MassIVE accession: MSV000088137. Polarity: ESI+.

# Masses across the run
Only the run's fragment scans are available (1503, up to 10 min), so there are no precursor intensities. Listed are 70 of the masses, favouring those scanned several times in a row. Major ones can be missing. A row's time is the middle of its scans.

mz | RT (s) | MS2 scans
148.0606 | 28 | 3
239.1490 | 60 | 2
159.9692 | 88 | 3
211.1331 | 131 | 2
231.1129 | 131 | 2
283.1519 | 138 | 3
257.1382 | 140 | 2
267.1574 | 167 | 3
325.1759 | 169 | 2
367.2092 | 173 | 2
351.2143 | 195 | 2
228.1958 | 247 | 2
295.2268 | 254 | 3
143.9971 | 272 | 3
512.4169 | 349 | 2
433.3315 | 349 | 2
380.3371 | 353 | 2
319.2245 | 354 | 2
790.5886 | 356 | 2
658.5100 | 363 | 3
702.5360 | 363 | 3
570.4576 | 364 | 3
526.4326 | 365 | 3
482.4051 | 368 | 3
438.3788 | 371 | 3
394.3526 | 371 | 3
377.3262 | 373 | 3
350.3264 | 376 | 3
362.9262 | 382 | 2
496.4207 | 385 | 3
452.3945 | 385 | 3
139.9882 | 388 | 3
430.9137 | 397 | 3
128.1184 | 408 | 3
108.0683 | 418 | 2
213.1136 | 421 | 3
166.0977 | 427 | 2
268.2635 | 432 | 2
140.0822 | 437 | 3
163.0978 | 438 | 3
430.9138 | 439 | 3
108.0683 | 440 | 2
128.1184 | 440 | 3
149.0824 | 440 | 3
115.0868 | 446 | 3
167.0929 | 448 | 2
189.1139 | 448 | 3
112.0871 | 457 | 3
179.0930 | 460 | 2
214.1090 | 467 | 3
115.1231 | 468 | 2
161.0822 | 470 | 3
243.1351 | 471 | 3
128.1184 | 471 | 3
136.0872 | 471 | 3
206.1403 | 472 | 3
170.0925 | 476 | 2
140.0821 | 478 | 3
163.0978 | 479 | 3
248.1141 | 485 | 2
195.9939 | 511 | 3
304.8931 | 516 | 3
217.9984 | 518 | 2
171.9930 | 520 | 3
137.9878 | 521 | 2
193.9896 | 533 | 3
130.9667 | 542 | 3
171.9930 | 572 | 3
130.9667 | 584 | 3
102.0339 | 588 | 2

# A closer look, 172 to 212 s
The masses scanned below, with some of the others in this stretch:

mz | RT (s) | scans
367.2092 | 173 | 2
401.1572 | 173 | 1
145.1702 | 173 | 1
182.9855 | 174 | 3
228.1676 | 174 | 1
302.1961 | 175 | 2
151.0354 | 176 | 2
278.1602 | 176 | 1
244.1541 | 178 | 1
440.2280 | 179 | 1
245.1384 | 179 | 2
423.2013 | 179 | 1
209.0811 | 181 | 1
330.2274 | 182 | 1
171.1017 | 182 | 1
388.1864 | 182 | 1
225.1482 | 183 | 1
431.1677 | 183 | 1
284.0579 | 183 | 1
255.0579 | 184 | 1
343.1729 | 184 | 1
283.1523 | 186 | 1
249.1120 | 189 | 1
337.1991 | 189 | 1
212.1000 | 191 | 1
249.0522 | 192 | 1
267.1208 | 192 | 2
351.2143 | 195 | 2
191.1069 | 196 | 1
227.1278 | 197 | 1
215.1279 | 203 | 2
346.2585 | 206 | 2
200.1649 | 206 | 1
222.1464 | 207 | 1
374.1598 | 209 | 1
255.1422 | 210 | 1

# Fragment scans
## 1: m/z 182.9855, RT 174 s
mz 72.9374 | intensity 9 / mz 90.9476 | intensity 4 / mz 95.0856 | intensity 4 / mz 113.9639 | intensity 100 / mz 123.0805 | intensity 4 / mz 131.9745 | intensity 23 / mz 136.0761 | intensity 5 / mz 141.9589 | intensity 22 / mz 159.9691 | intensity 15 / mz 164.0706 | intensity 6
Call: Likely inorganic or metal-containing ion. Estimated probability 0.80.

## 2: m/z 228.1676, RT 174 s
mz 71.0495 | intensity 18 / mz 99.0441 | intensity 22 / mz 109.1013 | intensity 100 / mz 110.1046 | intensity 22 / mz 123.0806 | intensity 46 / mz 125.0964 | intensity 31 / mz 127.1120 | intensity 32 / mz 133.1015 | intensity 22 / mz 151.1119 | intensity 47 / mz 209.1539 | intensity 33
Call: Ion C13H23O3+, likely [M+H]+ of C13H22O3; structure open. The selected precursor is its M+1 isotope peak. Estimated probability 0.77.

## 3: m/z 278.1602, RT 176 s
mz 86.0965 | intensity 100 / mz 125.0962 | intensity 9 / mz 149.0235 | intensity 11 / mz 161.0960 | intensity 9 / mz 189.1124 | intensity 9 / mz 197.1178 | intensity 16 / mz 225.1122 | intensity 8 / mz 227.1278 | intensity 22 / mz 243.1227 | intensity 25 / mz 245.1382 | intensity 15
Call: The ion is C12H24NO6+. A better scan would help confirm this. Estimated probability 0.94.
Annotated peaks: 125.0962: C8H13O+ (C4H11NO5 lost); 149.0235: C8H5O3+; 161.0960: C11H13O+; 189.1124: C9H17O4+ (C3H7NO2 lost); 197.1178: C11H17O3+; 225.1122: C12H17O4+ (2 H2O + NH3 lost); 243.1227: C12H19O5+ (H2O + NH3 lost)

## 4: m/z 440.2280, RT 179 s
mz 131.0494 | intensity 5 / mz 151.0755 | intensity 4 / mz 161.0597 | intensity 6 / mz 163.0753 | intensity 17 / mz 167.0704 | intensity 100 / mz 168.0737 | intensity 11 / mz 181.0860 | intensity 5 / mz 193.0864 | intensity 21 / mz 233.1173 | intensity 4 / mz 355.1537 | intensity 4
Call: [M+NH4]+ of C22H30O8; best candidate, uncertain: 5,5'-Dimethoxysecoisolariciresinol, COc1cc(CC(CO)C(CO)Cc2cc(OC)c(O)c(OC)c2)cc(OC)c1O. Estimated probability 0.54.
Possible structures for C22H30O8 [M+NH4]+ (probability): 5,5'-Dimethoxysecoisolariciresinol, COc1cc(CC(CO)C(CO)Cc2cc(OC)c(O)c(OC)c2)cc(OC)c1O, p=0.54; not listed, p=0.46
Annotated peaks: 131.0494: C9H7O+; 151.0755: C9H11O2+; 161.0597: C10H9O2+; 163.0753: C10H11O2+; 167.0704: C9H11O3+; 181.0860: C10H13O3+; 193.0864: C11H13O3+; 233.1173: C14H17O3+; 355.1537: C21H23O5+

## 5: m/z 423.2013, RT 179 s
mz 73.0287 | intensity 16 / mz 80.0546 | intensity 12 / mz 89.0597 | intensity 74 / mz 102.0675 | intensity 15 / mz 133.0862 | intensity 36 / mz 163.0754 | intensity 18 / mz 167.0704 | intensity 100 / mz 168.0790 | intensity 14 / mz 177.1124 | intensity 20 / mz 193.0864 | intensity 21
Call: Tentative composition C22H31O8+. Another ion of the same compound would help confirm this. Estimated probability 0.80.
Annotated peaks: 73.0287: C3H5O2+; 89.0597: C4H9O2+; 133.0862: C6H13O3+; 163.0754: C10H11O2+; 167.0704: C9H11O3+; 168.0790: C9H12O3+•; 177.1124: C8H17O4+; 193.0864: C11H13O3+

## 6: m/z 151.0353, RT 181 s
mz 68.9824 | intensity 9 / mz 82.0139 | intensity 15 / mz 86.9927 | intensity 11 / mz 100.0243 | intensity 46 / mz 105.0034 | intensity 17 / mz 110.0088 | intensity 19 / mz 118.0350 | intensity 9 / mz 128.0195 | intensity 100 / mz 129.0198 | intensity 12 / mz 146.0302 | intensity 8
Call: Probably not a sample metabolite as such: magnesium adduct ion, MgC5H7N2O2+. Estimated probability 0.79.

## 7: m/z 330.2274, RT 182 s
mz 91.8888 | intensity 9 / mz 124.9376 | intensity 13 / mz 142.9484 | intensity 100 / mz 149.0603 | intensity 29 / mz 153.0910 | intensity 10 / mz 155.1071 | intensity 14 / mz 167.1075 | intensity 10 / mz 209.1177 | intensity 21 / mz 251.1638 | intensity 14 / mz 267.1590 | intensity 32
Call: Ion C17H32NO5+, likely [M+NH4]+ of C17H28O5; structure open. Much of the strong signal is not assigned to this ion.

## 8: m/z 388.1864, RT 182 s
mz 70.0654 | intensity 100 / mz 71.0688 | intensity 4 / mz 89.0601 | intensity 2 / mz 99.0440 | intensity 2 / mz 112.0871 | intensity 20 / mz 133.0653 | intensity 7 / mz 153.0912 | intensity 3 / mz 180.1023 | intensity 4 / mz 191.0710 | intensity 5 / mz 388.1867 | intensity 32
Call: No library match. Ranked ion formulas (unconfirmed): C20H26N3O5+ 0.76. The first would be C20H25N3O5 as [M+H]+. Under C20H26N3O5+: fragments: 191.0710 C11H11O3+, 133.0653 C9H9O+, 112.0871 C5H10N3+, 70.0654 C4H8N+.

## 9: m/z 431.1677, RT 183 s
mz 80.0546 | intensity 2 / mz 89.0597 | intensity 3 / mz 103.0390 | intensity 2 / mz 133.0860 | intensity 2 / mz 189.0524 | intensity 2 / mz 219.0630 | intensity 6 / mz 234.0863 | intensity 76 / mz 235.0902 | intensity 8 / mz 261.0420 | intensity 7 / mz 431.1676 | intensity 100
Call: [M+Na]+ of C21H28O8; best candidate, uncertain: COc1cc(C(O)C(CO)Oc2c(OC)cc(CCCO)cc2OC)ccc1O. Estimated probability 0.66.
Possible structures for C21H28O8 [M+Na]+ (probability): COc1cc(C(O)C(CO)Oc2c(OC)cc(CCCO)cc2OC)ccc1O, p=0.66; COc1cc(C(O)CCO)cc(Oc2c(OC)cc(CCCO)cc2OC)c1O, p=0.03; not listed, p=0.31
Annotated peaks: 89.0597: C4H9O2+; 219.0630: C10H12NaO4+; 234.0863: C11H15NaO4+•; 431.1676: C21H28NaO8+ (precursor)

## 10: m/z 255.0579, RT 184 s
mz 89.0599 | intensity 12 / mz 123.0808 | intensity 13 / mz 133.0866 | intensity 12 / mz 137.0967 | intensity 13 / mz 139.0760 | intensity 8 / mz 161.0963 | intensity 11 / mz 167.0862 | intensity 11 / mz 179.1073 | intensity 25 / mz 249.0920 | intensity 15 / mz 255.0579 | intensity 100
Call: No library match. No formula scored well. Low-mass fragments fit 167.0862 C13H11+, 89.0599 C4H9O2+.

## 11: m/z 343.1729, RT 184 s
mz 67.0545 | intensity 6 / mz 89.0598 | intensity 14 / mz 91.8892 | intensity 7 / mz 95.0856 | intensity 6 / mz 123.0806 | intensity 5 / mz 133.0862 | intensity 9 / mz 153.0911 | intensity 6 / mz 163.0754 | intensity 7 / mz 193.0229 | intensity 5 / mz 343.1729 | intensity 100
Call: Tentative composition C15H28NaO7+. Another ion of the same compound would help confirm this. Estimated probability 0.81.
Annotated peaks: 67.0545: C5H7+; 89.0598: C4H9O2+; 95.0856: C7H11+; 123.0806: C8H11O+; 133.0862: C6H13O3+; 153.0911: C9H13O2+; 163.0754: C10H11O2+; 343.1729: C15H28NaO7+ (precursor)

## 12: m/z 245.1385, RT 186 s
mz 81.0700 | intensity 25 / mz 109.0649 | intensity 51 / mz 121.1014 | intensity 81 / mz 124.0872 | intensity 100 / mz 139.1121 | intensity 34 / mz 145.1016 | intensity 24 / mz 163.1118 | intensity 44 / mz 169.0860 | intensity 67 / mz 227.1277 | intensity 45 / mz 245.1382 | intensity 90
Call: Tentative composition C12H21O5+. Estimated probability 0.53.
Annotated peaks: 81.0700: C6H9+ (C6H12O5 lost); 109.0649: C7H9O+ (C5H12O4 lost); 121.1014: C9H13+ (C3H8O5 lost); 139.1121: C9H15O+ (C3H6O4 lost); 145.1016: C11H13+; 163.1118: C11H15O+; 169.0860: C9H13O3+ (C3H8O2 lost); 227.1277: C12H19O4+ (H2O lost); 245.1382: C12H21O5+ (precursor)

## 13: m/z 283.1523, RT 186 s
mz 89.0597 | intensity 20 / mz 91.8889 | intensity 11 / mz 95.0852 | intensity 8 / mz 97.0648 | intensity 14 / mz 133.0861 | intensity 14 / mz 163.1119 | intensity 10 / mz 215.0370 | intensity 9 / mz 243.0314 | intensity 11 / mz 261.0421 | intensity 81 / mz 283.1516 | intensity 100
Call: Tentative composition C13H24NaO5+. Another ion of the same compound would help confirm this.

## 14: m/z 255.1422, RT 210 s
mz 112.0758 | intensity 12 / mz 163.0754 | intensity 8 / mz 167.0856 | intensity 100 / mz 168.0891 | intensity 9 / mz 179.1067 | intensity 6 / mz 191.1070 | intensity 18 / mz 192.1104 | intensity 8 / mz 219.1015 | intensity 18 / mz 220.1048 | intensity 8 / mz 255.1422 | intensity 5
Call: Tentative composition C13H20NO4+. The selected precursor is its M+1 isotope peak.

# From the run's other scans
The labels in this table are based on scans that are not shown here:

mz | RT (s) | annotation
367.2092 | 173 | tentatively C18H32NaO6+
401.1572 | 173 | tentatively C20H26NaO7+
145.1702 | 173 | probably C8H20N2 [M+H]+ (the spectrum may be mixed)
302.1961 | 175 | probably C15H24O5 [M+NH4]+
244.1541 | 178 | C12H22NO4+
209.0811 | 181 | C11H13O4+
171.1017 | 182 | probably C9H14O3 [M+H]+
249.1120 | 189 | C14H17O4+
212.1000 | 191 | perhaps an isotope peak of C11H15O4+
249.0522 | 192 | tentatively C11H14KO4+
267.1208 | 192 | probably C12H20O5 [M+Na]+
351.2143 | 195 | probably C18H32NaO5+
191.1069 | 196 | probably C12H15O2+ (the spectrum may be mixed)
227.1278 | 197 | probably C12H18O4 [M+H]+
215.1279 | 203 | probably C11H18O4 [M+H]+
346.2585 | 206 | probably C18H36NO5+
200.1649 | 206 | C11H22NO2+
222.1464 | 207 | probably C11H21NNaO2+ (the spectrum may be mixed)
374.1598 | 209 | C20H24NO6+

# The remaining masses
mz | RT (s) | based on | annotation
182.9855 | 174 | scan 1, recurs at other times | probably an inorganic or metal-containing ion (perhaps background, or a peak's tail)
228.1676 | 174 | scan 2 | perhaps an isotope peak of C13H23O3+
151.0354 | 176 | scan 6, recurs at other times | probably a magnesium adduct ion (perhaps background, or a peak's tail)
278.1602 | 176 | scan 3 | probably C12H24NO6+
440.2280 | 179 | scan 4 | tentatively 5,5'-Dimethoxysecoisolariciresinol, C22H30O8 [M+NH4]+
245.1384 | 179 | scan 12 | tentatively C12H21O5+
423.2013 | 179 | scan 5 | tentatively C22H31O8+
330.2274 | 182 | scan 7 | probably C17H28O5 [M+NH4]+ (the spectrum may be mixed)
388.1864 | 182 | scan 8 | no label
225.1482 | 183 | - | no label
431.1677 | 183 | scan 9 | tentatively COc1cc(C(O)C(CO)Oc2c(OC)cc(CCCO)cc2OC)ccc1O, C21H28O8 [M+Na]+
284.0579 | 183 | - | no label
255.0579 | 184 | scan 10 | no label
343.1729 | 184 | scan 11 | tentatively C15H28NaO7+
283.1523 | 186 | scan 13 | tentatively C13H24NaO5+
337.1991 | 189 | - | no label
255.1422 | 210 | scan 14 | perhaps an isotope peak of C13H20NO4+